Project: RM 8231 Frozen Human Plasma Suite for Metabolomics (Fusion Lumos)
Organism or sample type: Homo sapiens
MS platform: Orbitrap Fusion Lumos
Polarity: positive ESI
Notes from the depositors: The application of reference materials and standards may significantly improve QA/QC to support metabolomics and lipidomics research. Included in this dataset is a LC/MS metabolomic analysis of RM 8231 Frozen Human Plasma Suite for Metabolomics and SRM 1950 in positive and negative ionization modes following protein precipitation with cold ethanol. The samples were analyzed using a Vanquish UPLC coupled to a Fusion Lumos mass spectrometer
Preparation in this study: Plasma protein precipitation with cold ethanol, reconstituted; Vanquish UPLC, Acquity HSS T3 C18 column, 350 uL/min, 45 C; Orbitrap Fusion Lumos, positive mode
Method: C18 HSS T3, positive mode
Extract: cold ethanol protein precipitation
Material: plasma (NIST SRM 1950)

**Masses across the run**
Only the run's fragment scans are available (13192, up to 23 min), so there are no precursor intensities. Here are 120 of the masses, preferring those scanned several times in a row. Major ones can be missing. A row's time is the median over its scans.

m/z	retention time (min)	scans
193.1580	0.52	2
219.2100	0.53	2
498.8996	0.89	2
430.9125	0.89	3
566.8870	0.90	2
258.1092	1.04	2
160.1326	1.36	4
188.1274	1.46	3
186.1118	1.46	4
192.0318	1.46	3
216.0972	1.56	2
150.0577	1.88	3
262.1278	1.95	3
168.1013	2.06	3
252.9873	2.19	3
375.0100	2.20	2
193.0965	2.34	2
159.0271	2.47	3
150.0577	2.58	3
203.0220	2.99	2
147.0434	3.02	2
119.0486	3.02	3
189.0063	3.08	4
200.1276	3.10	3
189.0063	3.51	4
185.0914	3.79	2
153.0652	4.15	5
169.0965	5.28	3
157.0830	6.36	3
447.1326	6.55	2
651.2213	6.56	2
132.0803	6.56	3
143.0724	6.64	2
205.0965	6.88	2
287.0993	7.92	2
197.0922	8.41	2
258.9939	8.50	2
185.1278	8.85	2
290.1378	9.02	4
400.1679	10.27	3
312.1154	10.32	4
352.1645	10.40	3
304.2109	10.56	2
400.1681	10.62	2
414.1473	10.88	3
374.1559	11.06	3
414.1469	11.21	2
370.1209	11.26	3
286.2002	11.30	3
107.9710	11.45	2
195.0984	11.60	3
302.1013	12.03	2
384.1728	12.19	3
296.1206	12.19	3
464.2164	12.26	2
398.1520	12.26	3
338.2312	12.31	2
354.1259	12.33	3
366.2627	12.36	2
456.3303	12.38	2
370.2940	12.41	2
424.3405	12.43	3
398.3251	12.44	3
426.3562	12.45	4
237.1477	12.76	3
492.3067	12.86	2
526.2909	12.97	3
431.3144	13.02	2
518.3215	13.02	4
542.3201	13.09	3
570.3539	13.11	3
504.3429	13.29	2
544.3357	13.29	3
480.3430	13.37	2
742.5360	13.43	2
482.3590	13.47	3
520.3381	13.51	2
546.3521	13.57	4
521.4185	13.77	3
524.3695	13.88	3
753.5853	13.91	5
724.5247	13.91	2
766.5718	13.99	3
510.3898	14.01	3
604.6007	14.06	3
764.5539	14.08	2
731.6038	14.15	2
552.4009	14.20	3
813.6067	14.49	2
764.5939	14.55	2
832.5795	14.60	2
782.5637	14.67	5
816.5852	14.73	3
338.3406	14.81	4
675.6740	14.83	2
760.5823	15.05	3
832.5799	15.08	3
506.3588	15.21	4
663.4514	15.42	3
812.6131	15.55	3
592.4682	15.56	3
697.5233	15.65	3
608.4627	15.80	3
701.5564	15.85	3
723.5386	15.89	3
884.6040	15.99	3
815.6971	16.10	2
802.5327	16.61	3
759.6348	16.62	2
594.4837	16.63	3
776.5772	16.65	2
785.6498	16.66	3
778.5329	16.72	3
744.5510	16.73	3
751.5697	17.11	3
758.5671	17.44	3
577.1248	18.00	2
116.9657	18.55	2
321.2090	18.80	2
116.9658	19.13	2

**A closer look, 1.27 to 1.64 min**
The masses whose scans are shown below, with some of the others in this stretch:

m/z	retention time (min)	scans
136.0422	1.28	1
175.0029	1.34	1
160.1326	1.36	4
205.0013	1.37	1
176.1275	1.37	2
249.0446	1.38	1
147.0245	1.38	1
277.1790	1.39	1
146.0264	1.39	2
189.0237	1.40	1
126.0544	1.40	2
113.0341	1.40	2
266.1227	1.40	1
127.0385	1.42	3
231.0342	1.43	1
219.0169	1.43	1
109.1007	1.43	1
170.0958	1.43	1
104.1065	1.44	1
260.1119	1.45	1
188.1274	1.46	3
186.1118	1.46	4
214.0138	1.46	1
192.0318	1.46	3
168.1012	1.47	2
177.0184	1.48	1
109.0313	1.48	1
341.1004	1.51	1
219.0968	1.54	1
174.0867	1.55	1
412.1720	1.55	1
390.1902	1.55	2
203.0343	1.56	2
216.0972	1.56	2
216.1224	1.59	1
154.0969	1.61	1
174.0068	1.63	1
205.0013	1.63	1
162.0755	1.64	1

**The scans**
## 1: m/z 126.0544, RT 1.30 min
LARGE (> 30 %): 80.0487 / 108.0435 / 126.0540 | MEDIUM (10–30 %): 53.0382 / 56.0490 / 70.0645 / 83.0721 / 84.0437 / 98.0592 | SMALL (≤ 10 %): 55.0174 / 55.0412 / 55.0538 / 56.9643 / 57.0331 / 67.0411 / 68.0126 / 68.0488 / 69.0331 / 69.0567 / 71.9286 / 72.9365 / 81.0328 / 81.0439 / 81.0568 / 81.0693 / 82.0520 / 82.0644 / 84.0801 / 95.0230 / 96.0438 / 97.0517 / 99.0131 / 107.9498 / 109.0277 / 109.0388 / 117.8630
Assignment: Likely formula C6H7NO2 ([M+H]+, ion C6H8NO2+).
Peaks: 53.0382 C4H5+ | 55.0174 C3H3O+ | 55.0538 C4H7+ | 56.0490 C3H6N+ | 68.0488 C4H6N+ | 70.0645 C4H8N+ | 80.0487 C5H6N+ | 81.0328 C5H5O+ | 82.0644 C5H8N+ | 84.0437 C4H6NO+ | 98.0592 C5H8NO+ | 108.0435 C6H6NO+ | 126.0540 C6H8NO2+ (precursor)
Possible structures for C6H7NO2 [M+H]+ (probability): 4-Aminocatechol, Nc1ccc(O)c(O)c1: 0.11 | 4-iminocyclohexa-1,5-diene-1,3-diol, N=C1C=CC(O)=CC1O: 0.04 | 3-aminobenzene-1,2-diol, Nc1cccc(O)c1O: 0.03 | something else: 0.82

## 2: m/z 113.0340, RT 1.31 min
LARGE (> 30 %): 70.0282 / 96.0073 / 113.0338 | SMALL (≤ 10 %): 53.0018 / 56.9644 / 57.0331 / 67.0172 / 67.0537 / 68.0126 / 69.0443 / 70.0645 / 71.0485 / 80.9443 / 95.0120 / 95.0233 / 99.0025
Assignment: Likely formula C4H4N2O2 ([M+H]+, ion C4H5N2O2+). Likely class: Diazines.
Peaks: 68.0126 C3H2NO+ | 70.0282 C3H4NO+ | 95.0233 C4H3N2O+ | 96.0073 C4H2NO2+ | 113.0338 C4H5N2O2+ (precursor)
Possible structures for C4H4N2O2 [M+H]+ (probability): Uracil, O=c1cc[nH]c(=O)[nH]1: 0.41 | something else: 0.59

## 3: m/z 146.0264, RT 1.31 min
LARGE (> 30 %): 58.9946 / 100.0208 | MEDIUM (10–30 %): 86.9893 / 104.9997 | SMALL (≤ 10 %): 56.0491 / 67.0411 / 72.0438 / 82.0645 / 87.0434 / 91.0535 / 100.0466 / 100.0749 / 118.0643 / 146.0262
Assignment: Composition C5H8NO2S+; not identified further. Likely class: Carboxylic acids and derivatives. May be an in-source fragment.
Peaks: 58.9946 C2H3S+ | 86.9893 C3H3OS+ | 100.0208 C4H6NS+ | 104.9997 C3H5O2S+ | 146.0262 C5H8NO2S+ (precursor)

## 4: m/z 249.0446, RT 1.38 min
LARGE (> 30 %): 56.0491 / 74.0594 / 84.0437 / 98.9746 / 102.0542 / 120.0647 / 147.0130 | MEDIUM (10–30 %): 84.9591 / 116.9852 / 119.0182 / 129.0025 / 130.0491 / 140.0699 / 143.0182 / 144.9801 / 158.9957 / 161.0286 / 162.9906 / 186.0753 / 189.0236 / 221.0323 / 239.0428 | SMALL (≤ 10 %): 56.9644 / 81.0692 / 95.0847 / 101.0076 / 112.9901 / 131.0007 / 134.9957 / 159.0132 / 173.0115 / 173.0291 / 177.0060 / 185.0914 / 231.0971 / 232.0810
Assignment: Neutral losses: C2H4O2 to 189.0236. Fragments with one fitting formula: 56.0491 C3H6N+. Formula: undetermined. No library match.

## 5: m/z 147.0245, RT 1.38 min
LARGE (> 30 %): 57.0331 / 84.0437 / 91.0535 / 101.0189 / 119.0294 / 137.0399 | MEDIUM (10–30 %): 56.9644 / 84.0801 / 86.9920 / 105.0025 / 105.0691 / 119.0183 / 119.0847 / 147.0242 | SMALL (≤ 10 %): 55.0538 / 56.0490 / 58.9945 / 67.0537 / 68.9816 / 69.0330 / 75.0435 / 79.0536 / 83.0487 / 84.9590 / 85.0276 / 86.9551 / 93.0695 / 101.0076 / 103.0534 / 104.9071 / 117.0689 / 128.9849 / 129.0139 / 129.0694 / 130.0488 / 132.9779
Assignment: Neutral losses: CO to 119.0294, CH2O2 to 101.0189. Fragments with one fitting formula: 75.0435 C3H7O2+. Formula: undetermined. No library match.

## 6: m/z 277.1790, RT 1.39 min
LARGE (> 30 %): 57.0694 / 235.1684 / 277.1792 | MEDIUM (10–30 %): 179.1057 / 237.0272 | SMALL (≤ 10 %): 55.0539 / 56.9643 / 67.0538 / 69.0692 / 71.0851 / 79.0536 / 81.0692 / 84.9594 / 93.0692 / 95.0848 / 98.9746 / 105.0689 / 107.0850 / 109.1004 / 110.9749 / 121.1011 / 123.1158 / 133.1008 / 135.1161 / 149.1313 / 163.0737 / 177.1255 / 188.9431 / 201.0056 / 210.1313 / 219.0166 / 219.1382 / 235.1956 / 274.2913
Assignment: Composition C17H25O3+; not identified further.
Peaks: 57.0694 C4H9+ | 79.0536 C6H7+ | 81.0692 C6H9+ | 93.0692 C7H9+ | 95.0848 C7H11+ | 107.0850 C8H11+ | 179.1057 C11H15O2+ | 235.1684 C15H23O2+ | 277.1792 C17H25O3+ (precursor)

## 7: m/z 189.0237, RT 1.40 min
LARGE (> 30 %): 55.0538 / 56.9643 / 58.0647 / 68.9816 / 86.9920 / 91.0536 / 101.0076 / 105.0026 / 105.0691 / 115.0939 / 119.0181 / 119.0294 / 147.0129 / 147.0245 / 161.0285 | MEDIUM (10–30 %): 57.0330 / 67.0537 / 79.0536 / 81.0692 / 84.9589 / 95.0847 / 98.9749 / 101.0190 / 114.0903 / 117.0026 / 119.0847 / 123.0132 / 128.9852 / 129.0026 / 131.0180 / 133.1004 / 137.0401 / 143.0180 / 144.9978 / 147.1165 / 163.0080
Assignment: Neutral losses: CO to 161.0285, C2H2O to 147.0129, CH2O2 to 143.0180, C2H4O2 to 129.0026. Formula: undetermined. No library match.

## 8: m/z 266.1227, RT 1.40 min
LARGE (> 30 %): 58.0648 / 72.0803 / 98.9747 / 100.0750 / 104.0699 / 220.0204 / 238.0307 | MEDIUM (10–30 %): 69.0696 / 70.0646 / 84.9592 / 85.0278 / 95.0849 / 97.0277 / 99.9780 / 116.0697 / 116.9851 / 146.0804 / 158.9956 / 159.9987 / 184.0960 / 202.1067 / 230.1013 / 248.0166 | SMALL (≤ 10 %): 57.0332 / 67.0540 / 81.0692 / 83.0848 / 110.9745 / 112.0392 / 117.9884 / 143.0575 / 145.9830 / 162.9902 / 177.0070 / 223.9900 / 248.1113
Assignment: Likely formula C10H19NO7 ([M+H]+, ion C10H20NO7+).
Peaks: 57.0332 C3H5O+ | 58.0648 C3H8N+ | 67.0540 C5H7+ | 69.0696 C5H9+ | 70.0646 C4H8N+ | 72.0803 C4H10N+ | 81.0692 C6H9+ | 83.0848 C6H11+ | 85.0278 C4H5O2+ | 95.0849 C7H11+ | 97.0277 C5H5O2+ | 100.0750 C5H10NO+ | 104.0699 C4H10NO2+ | 112.0392 C5H6NO2+ | 116.0697 C5H10NO2+ | 146.0804 C6H12NO3+ | 184.0960 C9H14NO3+ | 202.1067 C9H16NO4+ | 230.1013 C10H16NO5+ | 248.1113 C10H18NO6+
Possible structures for C10H19NO7 [M+H]+ (probability): CCC(NC(C=O)C(O)C(O)C(O)CO)C(=O)O: 0.13 | something else: 0.87

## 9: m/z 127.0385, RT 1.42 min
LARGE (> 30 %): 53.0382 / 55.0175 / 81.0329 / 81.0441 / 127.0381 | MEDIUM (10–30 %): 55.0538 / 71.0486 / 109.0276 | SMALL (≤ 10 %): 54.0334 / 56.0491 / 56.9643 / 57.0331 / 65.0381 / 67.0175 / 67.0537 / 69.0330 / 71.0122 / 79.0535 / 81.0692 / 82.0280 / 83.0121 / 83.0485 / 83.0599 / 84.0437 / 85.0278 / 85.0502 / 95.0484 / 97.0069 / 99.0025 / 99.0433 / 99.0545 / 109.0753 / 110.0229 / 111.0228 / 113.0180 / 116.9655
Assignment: Composition C6H7O3+; not identified further.
Peaks: 53.0382 C4H5+ | 55.0175 C3H3O+ | 55.0538 C4H7+ | 57.0331 C3H5O+ | 69.0330 C4H5O+ | 71.0486 C4H7O+ | 81.0329 C5H5O+ | 83.0121 C4H3O2+ | 83.0485 C5H7O+ | 85.0278 C4H5O2+ | 99.0433 C5H7O2+ | 109.0276 C6H5O2+ | 127.0381 C6H7O3+ (precursor)

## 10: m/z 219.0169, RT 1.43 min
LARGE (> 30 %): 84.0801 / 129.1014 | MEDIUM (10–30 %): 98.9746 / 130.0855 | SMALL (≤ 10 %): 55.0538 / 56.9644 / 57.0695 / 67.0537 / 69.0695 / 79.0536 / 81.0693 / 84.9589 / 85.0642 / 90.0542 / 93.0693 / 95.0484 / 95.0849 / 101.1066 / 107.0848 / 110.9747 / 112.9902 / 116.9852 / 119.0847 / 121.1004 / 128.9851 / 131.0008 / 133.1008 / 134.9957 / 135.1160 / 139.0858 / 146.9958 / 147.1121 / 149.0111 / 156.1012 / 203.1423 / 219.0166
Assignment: Formula: undetermined. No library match.

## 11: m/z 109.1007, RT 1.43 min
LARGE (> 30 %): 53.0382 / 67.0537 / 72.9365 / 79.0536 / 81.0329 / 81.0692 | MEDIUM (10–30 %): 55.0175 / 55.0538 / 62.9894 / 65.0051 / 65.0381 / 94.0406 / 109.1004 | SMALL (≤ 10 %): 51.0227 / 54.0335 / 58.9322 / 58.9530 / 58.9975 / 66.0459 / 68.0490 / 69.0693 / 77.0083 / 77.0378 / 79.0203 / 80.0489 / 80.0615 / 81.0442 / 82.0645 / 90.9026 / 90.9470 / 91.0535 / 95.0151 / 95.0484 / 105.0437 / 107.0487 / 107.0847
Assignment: Composition C8H13+; not identified further. May be an in-source fragment.
Peaks: 53.0382 C4H5+ | 55.0538 C4H7+ | 65.0381 C5H5+ | 67.0537 C5H7+ | 69.0693 C5H9+ | 79.0536 C6H7+ | 81.0692 C6H9+ | 109.1004 C8H13+ (precursor)

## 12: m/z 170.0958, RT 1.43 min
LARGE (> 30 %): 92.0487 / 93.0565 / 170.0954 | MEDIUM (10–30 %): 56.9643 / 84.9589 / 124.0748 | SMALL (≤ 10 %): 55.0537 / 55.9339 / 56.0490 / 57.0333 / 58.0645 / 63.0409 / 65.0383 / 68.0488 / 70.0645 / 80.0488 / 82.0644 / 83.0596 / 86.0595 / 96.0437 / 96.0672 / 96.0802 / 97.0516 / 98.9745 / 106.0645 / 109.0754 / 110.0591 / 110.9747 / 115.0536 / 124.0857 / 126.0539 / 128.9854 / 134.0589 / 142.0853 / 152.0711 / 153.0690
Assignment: Composition C12H12N+; not identified further.
Peaks: 55.0537 C4H7+ | 56.0490 C3H6N+ | 65.0383 C5H5+ | 68.0488 C4H6N+ | 70.0645 C4H8N+ | 80.0488 C5H6N+ | 82.0644 C5H8N+ | 92.0487 C6H6N+ | 93.0565 C6H7N+• | 106.0645 C7H8N+ | 115.0536 C9H7+ | 153.0690 C12H9+ | 170.0954 C12H12N+ (precursor)

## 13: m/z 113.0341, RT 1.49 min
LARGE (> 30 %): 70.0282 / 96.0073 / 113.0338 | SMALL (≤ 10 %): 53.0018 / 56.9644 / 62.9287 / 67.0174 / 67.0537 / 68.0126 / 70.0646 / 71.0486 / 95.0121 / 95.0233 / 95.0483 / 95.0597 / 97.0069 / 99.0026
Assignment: Likely formula C4H4N2O2 ([M+H]+, ion C4H5N2O2+).
Peaks: 68.0126 C3H2NO+ | 70.0282 C3H4NO+ | 95.0233 C4H3N2O+ | 96.0073 C4H2NO2+ | 113.0338 C4H5N2O2+ (precursor)
Possible structures for C4H4N2O2 [M+H]+ (probability): Uracil, O=c1cc[nH]c(=O)[nH]1: 0.41 | something else: 0.59

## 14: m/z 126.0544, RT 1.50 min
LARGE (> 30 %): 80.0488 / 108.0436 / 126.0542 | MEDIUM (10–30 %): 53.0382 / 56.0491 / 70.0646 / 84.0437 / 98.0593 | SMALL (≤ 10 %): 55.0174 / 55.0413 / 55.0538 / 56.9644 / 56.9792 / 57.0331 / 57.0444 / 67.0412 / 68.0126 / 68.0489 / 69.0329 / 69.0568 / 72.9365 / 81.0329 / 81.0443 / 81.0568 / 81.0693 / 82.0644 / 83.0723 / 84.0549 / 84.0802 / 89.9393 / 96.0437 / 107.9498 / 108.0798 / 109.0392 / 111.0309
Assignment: Likely formula C6H7NO2 ([M+H]+, ion C6H8NO2+).
Peaks: 53.0382 C4H5+ | 55.0174 C3H3O+ | 55.0538 C4H7+ | 56.0491 C3H6N+ | 68.0489 C4H6N+ | 70.0646 C4H8N+ | 80.0488 C5H6N+ | 81.0329 C5H5O+ | 82.0644 C5H8N+ | 84.0437 C4H6NO+ | 98.0593 C5H8NO+ | 108.0436 C6H6NO+ | 126.0542 C6H8NO2+ (precursor)
Possible structures for C6H7NO2 [M+H]+ (probability): 4-Aminocatechol, Nc1ccc(O)c(O)c1: 0.11 | 4-iminocyclohexa-1,5-diene-1,3-diol, N=C1C=CC(O)=CC1O: 0.04 | 3-aminobenzene-1,2-diol, Nc1cccc(O)c1O: 0.03 | something else: 0.82

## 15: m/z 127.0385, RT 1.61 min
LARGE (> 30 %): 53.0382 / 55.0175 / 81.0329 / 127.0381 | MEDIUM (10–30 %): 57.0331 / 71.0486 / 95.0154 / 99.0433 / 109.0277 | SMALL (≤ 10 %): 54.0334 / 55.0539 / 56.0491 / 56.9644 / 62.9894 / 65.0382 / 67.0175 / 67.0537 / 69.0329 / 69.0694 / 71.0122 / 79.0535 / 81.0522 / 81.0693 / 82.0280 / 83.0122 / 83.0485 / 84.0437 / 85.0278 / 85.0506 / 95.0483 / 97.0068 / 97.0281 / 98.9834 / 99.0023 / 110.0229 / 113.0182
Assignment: Composition C6H7O3+; not identified further.
Peaks: 53.0382 C4H5+ | 55.0175 C3H3O+ | 55.0539 C4H7+ | 57.0331 C3H5O+ | 69.0329 C4H5O+ | 71.0122 C3H3O2+ | 71.0486 C4H7O+ | 81.0329 C5H5O+ | 83.0122 C4H3O2+ | 83.0485 C5H7O+ | 85.0278 C4H5O2+ | 99.0433 C5H7O2+ | 109.0277 C6H5O2+ | 127.0381 C6H7O3+ (precursor)

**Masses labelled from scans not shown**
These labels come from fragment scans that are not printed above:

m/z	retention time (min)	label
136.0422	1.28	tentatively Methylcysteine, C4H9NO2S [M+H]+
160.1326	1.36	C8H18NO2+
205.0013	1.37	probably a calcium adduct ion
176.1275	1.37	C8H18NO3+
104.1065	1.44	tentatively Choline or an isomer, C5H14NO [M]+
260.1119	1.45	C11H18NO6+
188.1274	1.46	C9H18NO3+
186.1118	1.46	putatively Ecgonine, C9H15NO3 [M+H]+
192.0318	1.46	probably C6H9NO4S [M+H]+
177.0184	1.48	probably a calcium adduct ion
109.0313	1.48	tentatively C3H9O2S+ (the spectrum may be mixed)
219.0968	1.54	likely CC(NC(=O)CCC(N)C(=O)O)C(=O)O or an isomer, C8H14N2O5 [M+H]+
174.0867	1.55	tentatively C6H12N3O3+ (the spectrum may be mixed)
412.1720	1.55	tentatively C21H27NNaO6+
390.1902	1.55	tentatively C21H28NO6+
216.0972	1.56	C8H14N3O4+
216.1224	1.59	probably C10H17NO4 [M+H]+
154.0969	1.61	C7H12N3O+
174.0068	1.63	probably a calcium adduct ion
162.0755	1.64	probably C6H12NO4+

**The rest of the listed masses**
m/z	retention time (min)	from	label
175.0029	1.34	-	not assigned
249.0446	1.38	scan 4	not assigned
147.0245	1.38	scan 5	not assigned
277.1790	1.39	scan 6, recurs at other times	C17H25O3+ (perhaps background, or a peak's tail)
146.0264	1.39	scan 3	C5H8NO2S+
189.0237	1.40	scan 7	not assigned
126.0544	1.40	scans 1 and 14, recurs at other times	probably C6H7NO2 [M+H]+ (perhaps background, or a peak's tail)
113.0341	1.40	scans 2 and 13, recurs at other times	probably C4H4N2O2 [M+H]+ (perhaps background, or a peak's tail)
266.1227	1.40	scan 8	probably C10H19NO7 [M+H]+
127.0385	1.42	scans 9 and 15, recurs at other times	C6H7O3+ (perhaps background, or a peak's tail)
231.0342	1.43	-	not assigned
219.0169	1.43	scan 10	not assigned
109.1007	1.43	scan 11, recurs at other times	C8H13+ (perhaps background, or a peak's tail)
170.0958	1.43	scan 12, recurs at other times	C12H12N+ (perhaps background, or a peak's tail)
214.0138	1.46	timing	probably [M+Na]+ of the molecule that gives 192.0318 (C6H9NO4S)
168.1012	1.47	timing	probably [M+H-H2O]+ of the molecule that gives 186.1118 (putatively Ecgonine)
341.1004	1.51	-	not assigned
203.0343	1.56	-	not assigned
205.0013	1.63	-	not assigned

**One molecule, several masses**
- At 1.46 min, 2 masses probably come from one molecule, putatively Ecgonine (C9H15NO3): 186.1118 [M+H]+ and 168.1012 [M+H-H2O]+.
- At 1.46 min, 2 masses probably come from one molecule, C6H9NO4S: 192.0318 [M+H]+ and 214.0138 [M+Na]+.